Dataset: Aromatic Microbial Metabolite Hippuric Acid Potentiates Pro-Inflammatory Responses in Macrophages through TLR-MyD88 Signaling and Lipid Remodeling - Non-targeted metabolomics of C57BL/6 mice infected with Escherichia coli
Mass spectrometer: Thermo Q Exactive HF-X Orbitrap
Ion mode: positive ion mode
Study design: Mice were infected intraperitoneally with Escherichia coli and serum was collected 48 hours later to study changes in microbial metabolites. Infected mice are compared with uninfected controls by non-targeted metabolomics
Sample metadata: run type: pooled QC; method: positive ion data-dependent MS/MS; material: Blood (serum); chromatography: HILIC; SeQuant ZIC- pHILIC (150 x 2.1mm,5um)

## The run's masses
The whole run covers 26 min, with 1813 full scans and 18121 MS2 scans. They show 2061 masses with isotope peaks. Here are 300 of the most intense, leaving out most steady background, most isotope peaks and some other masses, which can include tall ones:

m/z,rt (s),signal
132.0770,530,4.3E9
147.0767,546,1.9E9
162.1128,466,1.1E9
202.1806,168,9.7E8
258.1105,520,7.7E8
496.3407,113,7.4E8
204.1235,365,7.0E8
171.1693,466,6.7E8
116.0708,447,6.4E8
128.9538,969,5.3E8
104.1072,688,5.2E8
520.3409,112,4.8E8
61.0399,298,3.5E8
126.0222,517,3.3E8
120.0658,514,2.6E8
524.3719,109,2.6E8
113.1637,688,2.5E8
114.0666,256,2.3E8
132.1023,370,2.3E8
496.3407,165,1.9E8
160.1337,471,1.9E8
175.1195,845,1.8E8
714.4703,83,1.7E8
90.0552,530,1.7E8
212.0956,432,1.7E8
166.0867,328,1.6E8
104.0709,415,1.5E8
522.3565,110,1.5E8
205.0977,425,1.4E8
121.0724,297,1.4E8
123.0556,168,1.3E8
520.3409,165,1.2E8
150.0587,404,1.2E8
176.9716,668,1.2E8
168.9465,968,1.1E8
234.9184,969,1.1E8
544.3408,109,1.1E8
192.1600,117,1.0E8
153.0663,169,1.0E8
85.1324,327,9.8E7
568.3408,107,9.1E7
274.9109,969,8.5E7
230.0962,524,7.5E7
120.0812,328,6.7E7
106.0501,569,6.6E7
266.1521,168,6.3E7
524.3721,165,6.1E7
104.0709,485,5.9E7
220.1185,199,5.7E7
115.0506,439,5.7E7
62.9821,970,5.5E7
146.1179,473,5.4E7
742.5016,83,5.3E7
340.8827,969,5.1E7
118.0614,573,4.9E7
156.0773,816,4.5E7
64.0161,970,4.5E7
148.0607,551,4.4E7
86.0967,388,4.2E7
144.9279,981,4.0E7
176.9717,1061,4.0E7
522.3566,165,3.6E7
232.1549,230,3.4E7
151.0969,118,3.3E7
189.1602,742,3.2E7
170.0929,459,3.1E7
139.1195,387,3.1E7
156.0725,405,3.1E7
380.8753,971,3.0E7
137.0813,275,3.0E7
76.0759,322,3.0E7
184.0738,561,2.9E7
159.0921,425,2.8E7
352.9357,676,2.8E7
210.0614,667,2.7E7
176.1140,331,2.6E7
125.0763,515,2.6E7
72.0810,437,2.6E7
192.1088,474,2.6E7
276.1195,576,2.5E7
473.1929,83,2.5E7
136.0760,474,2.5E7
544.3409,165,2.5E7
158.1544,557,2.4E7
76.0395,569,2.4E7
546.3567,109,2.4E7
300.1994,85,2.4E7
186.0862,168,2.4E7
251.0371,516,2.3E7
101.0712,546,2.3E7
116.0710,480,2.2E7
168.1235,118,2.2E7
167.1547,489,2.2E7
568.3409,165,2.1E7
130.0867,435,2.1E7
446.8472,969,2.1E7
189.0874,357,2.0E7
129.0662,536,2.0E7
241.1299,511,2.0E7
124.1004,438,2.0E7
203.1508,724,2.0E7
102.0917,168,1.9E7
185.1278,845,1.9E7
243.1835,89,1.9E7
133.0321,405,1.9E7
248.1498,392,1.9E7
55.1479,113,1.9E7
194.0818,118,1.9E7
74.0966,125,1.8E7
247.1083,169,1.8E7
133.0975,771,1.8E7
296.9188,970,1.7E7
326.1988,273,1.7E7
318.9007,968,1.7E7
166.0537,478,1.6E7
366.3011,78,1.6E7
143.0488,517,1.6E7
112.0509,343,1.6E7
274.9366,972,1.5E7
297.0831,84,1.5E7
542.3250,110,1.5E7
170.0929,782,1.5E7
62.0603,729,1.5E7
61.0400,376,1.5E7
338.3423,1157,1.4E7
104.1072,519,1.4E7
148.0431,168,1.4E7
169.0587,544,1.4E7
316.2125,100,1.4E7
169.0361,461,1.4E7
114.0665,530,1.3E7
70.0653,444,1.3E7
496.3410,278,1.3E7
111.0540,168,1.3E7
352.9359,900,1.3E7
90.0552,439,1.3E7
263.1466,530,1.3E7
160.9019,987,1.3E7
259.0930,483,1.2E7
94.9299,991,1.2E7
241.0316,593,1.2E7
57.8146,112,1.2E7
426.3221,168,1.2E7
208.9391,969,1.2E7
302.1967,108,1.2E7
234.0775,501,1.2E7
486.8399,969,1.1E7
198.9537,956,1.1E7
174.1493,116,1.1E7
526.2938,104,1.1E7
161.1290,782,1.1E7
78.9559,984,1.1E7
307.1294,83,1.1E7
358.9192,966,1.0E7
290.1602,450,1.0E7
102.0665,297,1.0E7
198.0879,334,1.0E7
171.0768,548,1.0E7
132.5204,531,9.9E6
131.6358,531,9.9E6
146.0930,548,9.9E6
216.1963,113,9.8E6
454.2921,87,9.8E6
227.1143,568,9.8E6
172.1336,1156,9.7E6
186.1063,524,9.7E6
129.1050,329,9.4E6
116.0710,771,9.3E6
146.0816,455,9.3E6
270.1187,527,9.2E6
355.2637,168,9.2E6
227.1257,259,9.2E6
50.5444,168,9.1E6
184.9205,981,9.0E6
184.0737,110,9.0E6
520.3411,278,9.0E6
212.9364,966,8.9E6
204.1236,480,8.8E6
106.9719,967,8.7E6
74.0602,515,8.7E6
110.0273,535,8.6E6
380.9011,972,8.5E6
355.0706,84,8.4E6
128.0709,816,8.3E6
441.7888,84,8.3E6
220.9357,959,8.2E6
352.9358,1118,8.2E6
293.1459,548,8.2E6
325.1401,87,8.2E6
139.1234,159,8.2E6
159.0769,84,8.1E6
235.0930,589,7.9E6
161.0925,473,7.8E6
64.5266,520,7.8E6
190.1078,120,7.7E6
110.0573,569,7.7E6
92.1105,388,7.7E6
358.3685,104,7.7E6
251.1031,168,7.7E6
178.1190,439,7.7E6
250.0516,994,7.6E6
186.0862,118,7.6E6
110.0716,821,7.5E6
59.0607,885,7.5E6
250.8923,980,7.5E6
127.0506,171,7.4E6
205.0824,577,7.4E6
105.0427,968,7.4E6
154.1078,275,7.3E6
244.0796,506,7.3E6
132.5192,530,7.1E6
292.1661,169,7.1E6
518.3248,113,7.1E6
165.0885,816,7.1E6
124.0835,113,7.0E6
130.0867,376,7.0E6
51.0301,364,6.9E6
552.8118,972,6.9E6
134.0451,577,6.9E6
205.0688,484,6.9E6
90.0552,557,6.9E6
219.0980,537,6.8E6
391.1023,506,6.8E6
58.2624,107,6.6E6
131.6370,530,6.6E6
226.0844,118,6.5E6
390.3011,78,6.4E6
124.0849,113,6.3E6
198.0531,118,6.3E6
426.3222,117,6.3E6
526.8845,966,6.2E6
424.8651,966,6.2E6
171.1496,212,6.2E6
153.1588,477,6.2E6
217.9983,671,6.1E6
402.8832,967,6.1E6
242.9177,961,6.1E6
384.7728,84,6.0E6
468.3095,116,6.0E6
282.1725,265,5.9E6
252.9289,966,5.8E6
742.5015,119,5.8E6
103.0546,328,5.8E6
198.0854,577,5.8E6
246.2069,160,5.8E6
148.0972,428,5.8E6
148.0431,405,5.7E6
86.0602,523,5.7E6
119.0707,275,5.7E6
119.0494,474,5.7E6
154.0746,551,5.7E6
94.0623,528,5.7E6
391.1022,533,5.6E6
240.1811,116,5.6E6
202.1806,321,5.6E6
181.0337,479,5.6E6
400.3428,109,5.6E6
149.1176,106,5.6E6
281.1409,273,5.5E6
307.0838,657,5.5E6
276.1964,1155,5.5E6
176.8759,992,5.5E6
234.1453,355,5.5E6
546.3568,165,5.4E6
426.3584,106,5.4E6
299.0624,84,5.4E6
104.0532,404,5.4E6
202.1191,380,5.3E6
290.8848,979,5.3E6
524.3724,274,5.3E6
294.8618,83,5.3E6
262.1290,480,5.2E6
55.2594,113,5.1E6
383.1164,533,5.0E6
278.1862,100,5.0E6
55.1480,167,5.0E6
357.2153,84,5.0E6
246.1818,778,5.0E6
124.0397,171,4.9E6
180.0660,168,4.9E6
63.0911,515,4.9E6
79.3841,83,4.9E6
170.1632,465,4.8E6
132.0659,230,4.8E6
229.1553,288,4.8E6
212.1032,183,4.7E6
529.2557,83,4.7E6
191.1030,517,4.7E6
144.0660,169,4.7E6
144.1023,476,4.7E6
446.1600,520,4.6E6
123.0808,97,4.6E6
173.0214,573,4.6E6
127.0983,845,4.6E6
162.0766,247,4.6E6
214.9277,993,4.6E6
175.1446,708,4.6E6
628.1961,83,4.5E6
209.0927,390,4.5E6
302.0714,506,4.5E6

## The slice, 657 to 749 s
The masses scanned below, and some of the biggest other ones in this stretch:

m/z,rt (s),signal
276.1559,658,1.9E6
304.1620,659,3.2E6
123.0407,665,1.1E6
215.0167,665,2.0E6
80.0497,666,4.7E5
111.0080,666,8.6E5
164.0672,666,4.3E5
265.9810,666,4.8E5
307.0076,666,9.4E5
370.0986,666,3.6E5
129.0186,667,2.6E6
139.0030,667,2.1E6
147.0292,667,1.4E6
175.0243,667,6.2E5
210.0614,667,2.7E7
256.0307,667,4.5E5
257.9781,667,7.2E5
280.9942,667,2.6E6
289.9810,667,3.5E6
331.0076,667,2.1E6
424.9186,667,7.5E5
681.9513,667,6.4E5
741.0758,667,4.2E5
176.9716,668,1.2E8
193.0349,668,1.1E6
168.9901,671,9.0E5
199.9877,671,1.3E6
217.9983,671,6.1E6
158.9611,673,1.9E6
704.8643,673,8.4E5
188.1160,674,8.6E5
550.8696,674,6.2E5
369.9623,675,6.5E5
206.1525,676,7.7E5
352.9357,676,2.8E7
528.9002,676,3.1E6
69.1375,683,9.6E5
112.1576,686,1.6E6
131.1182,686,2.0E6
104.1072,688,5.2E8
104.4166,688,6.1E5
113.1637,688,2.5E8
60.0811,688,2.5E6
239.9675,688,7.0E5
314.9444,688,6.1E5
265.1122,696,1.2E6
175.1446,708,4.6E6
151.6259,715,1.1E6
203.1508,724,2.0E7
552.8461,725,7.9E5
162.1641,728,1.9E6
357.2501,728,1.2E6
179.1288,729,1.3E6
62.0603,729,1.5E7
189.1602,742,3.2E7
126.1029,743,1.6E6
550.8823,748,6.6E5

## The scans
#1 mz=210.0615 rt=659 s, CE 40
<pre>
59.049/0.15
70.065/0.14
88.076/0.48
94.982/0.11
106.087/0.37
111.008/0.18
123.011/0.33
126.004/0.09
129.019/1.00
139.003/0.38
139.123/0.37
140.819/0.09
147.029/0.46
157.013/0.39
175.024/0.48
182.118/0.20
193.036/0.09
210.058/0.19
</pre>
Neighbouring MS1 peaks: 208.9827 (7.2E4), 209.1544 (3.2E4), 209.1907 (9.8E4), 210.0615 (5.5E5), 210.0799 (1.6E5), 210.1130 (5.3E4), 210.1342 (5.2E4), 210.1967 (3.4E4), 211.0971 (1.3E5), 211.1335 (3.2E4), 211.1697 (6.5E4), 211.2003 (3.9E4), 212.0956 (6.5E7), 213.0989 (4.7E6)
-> The ion is C6H12NO7+. Class: Carboxylic acids and derivatives.
Fragment ions:
- 175.024 = C6H7O6+
- 157.013 = C6H5O5+
- 147.029 = C5H7O5+
- 129.019 = C5H5O4+
- 111.008 = C5H3O3+
- 59.049 = C3H7O+

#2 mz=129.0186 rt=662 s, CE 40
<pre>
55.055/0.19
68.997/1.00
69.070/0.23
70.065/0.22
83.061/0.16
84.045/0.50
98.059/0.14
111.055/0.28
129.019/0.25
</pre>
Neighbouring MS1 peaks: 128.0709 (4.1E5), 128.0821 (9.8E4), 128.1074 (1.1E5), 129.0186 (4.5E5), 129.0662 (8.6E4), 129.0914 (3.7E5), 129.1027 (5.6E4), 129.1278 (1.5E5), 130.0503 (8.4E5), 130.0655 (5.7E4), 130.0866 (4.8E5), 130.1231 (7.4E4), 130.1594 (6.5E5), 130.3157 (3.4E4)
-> Precursor loses C2H4O2 to 68.997. No formula scored well. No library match. The spectrum may be mixed.

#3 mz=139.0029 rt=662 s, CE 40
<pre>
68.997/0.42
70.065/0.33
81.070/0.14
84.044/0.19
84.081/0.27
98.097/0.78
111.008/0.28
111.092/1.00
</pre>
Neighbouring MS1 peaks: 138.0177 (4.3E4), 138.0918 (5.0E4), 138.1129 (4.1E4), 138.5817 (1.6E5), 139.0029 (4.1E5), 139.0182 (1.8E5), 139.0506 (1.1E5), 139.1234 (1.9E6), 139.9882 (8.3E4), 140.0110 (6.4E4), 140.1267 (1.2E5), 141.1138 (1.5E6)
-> Low-mass fragments fit 111.008 C5H3O3+. No formula scored well. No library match. The spectrum may be mixed.

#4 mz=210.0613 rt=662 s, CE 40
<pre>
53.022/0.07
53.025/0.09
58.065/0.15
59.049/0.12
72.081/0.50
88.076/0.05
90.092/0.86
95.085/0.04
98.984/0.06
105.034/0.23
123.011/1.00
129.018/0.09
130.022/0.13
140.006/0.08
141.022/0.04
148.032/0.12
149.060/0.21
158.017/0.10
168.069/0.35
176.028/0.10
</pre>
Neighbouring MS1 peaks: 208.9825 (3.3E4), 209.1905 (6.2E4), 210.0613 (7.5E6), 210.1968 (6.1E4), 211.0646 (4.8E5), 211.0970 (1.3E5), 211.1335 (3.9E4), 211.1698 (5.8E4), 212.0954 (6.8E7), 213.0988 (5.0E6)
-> The ion is C6H12NO7+. This scan alone may not settle the call. Much of the strong signal is not assigned to this ion.

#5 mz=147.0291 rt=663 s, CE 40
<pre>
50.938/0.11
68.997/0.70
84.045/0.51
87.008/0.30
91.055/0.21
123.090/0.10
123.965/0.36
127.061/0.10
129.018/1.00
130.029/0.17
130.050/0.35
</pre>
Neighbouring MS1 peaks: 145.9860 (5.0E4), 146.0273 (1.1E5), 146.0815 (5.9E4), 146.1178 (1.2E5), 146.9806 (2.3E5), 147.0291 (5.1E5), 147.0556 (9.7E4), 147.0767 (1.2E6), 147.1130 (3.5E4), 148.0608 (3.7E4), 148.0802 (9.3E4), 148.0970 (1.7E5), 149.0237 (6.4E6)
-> [M+H]+ of C5H6O5, probably Acetonedicarboxylic acid, O=C(O)CC(=O)CC(=O)O. The spectrum may be mixed.
Structure candidates for C5H6O5 [M+H]+, most likely first:
- Acetonedicarboxylic acid, O=C(O)CC(=O)CC(=O)O 0.72
- not listed 0.28
Fragment ions:
- 129.018 = C5H5O4+
- 87.008 = C3H3O3+
- 68.997 = C3HO2+

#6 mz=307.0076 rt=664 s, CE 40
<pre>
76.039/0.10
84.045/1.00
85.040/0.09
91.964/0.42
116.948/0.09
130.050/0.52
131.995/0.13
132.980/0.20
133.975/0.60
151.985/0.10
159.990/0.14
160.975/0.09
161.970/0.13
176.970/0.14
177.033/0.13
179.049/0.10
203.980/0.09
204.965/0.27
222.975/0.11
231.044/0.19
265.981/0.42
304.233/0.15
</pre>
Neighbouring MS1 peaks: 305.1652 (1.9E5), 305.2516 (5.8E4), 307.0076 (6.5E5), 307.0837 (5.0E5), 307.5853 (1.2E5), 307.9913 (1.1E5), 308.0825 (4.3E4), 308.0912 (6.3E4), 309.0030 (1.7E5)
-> Reads as inorganic or metal-containing ion.

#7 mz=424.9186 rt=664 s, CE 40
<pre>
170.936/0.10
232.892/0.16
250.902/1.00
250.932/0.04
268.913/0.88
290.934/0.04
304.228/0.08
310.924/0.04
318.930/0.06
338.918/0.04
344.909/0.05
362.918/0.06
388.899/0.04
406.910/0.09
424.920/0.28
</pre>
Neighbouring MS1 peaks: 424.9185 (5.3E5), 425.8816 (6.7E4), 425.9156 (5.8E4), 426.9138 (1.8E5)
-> Reads as inorganic or metal-containing ion.

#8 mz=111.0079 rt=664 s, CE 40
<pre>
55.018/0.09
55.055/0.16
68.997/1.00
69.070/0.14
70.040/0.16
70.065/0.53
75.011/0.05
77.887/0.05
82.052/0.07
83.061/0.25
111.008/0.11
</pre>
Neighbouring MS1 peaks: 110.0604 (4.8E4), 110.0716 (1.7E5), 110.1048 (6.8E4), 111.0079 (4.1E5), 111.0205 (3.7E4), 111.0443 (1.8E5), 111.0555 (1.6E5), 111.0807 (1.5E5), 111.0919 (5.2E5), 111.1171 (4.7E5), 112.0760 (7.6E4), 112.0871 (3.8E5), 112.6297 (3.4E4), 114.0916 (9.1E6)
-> Precursor loses C2H2O to 68.997. Low-mass fragments fit 55.018 C3H3O+. No formula scored well. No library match. The spectrum may be mixed.

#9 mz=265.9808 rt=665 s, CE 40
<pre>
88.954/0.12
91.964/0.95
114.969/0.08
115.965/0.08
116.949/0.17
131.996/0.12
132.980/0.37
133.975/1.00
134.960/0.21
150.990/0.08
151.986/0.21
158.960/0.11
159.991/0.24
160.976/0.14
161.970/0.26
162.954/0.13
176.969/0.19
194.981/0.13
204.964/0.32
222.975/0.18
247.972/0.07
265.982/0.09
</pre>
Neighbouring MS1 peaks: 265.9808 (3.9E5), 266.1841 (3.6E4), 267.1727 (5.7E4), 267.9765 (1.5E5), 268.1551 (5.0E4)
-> Reads as inorganic or metal-containing ion.

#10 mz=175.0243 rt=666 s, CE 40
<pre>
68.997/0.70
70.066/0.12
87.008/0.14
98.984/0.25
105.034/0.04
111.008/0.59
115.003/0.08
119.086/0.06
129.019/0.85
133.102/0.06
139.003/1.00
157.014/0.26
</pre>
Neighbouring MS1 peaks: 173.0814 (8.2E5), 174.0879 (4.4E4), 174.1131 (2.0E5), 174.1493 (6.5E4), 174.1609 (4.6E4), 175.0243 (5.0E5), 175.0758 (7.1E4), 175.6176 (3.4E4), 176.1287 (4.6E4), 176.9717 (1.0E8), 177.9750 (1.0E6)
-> Elutes with scan 1, and together they fit one molecule, C6H8O7, as [M+NH4]+ there and [M+H-H2O]+ here. That would make the ion C6H7O6+.
Fragment ions:
- 157.014 = C6H5O5+
- 129.019 = C5H5O4+
- 115.003 = C4H3O4+
- 111.008 = C5H3O3+
- 87.008 = C3H3O3+
- 68.997 = C3HO2+

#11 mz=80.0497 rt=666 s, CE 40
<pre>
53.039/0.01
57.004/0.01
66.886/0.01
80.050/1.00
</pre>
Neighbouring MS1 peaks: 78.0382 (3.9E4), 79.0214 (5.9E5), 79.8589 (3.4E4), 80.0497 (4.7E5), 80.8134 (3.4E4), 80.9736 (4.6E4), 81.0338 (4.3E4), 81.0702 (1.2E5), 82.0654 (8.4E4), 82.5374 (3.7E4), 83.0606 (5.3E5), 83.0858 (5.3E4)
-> The ion is C5H6N+.

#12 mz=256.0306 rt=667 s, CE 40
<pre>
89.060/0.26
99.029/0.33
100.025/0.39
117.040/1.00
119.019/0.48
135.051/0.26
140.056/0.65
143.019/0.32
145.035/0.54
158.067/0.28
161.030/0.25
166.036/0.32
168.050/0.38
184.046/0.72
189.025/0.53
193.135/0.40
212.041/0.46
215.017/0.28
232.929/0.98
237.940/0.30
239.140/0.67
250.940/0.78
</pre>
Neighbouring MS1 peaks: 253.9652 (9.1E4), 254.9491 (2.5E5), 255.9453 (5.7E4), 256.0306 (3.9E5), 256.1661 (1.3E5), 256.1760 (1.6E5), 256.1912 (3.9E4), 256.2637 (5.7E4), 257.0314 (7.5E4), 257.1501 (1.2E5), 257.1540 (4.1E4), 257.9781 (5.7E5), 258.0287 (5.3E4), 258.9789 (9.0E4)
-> Precursor loses CO2 to 212.041. No formula scored well. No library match. The spectrum may be mixed.

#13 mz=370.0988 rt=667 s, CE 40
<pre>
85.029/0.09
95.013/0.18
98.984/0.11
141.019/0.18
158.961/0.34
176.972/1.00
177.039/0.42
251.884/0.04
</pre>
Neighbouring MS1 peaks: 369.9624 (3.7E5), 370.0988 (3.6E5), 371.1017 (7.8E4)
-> Low-mass fragments fit 141.019 C6H5O4+, 95.013 C5H3O2+, 85.029 C4H5O2+. No formula scored well. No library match. The spectrum may be mixed.

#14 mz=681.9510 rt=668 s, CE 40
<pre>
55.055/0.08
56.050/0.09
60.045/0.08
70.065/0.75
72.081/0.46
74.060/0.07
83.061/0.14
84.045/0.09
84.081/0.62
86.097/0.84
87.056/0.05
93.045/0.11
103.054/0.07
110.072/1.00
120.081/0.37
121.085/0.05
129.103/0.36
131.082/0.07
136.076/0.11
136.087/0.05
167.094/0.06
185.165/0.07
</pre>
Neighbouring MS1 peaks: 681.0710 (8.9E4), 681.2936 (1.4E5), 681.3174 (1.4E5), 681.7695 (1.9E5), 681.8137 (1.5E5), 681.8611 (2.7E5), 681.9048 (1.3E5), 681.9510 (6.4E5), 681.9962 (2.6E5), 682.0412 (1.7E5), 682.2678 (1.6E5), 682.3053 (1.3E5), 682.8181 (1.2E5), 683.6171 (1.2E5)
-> Low-mass fragments fit 136.076 C8H10NO+, 131.082 C5H11N2O2+, 129.103 C6H13N2O+, 120.081 C8H10N+, 110.072 C5H8N3+, 103.054 C8H7+, 93.045 C5H5N2+, 86.097 C5H12N+, 84.081 C5H10N+, 84.045 C4H6NO+, 83.061 C4H7N2+, 74.060 C3H8NO+, 72.081 C4H10N+, 70.065 C4H8N+, 60.045 C2H6NO+, 56.050 C3H6N+, 55.055 C4H7+. Commonly read as 120.081 (phenylalanine immonium), 110.072 (histidine immonium), 86.097 (leucine or isoleucine immonium), though other structures fit. No formula scored well. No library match. The spectrum may be mixed.

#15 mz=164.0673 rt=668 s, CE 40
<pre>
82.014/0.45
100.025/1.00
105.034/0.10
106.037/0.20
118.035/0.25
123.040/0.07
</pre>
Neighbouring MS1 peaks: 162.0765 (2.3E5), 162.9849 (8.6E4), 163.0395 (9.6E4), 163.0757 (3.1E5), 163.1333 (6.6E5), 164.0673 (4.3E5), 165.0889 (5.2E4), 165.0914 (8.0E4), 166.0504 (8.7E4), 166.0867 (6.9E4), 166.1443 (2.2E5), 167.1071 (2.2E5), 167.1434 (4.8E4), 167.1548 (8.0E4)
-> Probably not a sample metabolite as such: magnesium adduct ion, MgC6H10N3O+.

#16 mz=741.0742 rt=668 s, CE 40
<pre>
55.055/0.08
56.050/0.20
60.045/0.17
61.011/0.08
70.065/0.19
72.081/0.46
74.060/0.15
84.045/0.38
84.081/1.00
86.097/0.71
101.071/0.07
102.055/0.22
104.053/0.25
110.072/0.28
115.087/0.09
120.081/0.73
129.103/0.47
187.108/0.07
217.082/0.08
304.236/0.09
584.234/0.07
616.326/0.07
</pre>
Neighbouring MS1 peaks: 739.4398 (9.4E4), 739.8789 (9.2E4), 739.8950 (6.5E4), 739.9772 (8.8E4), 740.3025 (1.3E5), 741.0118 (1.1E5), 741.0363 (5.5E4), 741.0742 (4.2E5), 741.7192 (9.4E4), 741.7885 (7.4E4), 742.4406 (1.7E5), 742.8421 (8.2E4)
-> Low-mass fragments fit 129.103 C6H13N2O+, 120.081 C8H10N+, 115.087 C5H11N2O+, 110.072 C5H8N3+, 102.055 C4H8NO2+, 101.071 C4H9N2O+, 86.097 C5H12N+, 84.081 C5H10N+, 84.045 C4H6NO+, 74.060 C3H8NO+, 72.081 C4H10N+, 70.065 C4H8N+, 60.045 C2H6NO+, 56.050 C3H6N+, 55.055 C4H7+. Commonly read as 120.081 (phenylalanine immonium), 110.072 (histidine immonium), 86.097 (leucine or isoleucine immonium), though other structures fit. No formula scored well. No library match.

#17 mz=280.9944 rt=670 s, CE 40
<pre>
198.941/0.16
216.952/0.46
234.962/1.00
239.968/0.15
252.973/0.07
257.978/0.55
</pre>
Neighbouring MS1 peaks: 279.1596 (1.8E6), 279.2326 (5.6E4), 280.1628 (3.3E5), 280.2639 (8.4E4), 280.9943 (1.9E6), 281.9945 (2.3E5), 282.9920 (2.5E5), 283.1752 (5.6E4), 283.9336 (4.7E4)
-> Reads as inorganic or metal-containing ion.

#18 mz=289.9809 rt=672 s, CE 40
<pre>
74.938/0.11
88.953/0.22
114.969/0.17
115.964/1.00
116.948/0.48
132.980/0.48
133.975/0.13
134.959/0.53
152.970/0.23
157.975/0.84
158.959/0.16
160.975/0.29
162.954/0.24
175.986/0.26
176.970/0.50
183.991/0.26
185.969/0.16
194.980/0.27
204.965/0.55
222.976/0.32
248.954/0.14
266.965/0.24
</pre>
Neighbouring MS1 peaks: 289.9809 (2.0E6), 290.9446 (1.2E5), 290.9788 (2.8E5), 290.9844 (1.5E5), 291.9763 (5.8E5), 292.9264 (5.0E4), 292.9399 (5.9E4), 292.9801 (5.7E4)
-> Reads as inorganic or metal-containing ion.

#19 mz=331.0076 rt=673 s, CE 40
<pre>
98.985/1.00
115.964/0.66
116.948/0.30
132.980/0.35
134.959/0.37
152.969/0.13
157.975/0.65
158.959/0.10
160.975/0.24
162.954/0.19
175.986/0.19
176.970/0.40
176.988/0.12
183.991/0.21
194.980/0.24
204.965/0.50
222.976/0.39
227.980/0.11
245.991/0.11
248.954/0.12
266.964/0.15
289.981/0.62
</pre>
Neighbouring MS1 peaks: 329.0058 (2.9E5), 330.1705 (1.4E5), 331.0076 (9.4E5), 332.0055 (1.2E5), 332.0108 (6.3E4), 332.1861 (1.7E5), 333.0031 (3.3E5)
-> Reads as inorganic or metal-containing ion.

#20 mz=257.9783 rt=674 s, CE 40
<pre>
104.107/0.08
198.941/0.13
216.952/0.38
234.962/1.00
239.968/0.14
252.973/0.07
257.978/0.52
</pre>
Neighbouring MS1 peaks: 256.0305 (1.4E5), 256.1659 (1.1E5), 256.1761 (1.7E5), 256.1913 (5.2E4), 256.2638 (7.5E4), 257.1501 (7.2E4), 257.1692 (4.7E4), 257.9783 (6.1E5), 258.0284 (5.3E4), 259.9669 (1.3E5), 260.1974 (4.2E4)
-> Reads as inorganic or metal-containing ion.

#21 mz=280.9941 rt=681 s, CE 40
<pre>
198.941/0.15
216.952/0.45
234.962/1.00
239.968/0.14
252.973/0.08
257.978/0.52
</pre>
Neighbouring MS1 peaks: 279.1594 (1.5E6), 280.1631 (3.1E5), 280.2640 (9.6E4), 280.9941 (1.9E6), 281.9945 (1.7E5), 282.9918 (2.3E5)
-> Reads as inorganic or metal-containing ion.

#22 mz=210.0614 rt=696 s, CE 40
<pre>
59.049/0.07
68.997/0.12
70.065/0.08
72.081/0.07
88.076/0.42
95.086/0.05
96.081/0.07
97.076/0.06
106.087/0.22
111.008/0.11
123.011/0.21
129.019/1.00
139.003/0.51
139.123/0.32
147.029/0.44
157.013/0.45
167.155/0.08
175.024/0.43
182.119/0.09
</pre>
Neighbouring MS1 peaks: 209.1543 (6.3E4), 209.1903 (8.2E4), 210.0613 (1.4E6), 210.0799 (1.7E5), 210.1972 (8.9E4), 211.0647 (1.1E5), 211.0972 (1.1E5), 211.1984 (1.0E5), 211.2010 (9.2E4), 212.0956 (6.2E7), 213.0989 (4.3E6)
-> The ion is C6H12NO7+. Class: Carboxylic acids and derivatives.
Fragment ions:
- 175.024 = C6H7O6+
- 157.013 = C6H5O5+
- 147.029 = C5H7O5+
- 129.019 = C5H5O4+
- 111.008 = C5H3O3+
- 68.997 = C3HO2+
- 59.049 = C3H7O+

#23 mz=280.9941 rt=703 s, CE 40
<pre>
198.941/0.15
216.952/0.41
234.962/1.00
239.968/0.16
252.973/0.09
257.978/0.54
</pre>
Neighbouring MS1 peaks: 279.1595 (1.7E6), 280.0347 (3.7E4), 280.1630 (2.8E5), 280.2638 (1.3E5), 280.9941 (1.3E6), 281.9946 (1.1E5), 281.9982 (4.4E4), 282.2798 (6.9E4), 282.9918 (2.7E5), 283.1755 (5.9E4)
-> Reads as inorganic or metal-containing ion.

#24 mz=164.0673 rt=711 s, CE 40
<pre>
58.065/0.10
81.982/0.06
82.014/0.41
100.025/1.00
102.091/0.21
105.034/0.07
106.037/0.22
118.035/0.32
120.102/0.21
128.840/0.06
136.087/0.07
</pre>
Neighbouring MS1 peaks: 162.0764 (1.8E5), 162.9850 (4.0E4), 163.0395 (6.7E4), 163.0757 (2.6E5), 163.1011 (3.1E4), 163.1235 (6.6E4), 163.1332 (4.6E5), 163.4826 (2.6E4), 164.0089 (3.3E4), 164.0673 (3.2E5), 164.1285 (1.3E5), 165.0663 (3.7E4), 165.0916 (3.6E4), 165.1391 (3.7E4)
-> Probably not a sample metabolite as such: magnesium adduct ion, MgC6H10N3O+.

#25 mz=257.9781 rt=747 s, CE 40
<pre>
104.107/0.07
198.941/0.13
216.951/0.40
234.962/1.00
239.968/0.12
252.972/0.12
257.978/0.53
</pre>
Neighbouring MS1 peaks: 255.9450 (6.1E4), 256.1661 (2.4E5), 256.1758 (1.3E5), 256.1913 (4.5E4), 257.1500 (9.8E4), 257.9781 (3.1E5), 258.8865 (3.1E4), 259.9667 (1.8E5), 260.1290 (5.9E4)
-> Reads as inorganic or metal-containing ion.

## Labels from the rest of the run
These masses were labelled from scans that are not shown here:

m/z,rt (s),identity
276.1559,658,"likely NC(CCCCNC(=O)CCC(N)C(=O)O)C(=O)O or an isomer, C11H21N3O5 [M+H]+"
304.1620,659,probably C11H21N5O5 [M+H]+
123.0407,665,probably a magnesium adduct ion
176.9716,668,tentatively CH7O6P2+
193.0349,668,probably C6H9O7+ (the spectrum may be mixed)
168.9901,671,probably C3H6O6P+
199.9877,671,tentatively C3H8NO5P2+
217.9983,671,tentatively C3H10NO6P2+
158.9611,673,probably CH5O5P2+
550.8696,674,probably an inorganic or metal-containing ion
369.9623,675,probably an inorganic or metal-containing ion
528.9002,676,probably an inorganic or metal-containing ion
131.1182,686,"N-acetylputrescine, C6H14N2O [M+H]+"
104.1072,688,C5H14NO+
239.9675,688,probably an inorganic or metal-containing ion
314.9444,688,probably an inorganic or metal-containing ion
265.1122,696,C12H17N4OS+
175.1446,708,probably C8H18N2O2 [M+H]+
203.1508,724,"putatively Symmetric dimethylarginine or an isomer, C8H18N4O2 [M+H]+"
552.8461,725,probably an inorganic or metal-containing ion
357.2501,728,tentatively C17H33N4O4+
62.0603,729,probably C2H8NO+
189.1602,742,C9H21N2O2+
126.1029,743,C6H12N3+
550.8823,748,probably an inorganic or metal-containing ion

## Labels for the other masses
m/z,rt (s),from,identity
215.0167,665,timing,probably [M+Na]+ of the molecule that gives 210.0614 (C6H8O7)
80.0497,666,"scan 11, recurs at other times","probably C5H6N+ (perhaps background, or a peak's tail)"
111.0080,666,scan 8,no label
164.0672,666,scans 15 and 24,probably a magnesium adduct ion
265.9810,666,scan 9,probably an inorganic or metal-containing ion
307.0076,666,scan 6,probably an inorganic or metal-containing ion
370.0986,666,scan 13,no label
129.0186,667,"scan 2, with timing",probably [M+H-H2O]+ of the molecule that gives 147.0292 (likely Acetonedicarboxylic acid)
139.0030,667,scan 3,no label
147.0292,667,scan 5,"likely Acetonedicarboxylic acid, C5H6O5 [M+H]+ (the spectrum may be mixed)"
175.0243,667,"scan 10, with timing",probably [M+H-H2O]+ of the molecule that gives 210.0614 (C6H8O7)
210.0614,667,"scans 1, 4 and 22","C6H12NO7+, which with 215.0167 and 175.0243 fits [M+NH4]+ of C6H8O7"
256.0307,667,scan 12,no label
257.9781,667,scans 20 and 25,probably an inorganic or metal-containing ion
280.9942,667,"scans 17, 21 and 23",probably an inorganic or metal-containing ion
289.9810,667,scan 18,probably an inorganic or metal-containing ion
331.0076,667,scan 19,probably an inorganic or metal-containing ion
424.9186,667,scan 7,probably an inorganic or metal-containing ion
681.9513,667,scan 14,no label
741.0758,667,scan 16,no label
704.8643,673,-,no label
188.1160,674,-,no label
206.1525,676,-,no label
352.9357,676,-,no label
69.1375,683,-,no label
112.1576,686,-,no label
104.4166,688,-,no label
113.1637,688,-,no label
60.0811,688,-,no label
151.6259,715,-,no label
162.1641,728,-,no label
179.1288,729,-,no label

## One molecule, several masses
- At 667 s, 2 masses probably come from one molecule, likely Acetonedicarboxylic acid (C5H6O5): 147.0292 [M+H]+ and 129.0186 [M+H-H2O]+.
- At 667 s, 3 masses probably come from one molecule, C6H8O7: 210.0614 [M+NH4]+, 215.0167 [M+Na]+ and 175.0243 [M+H-H2O]+.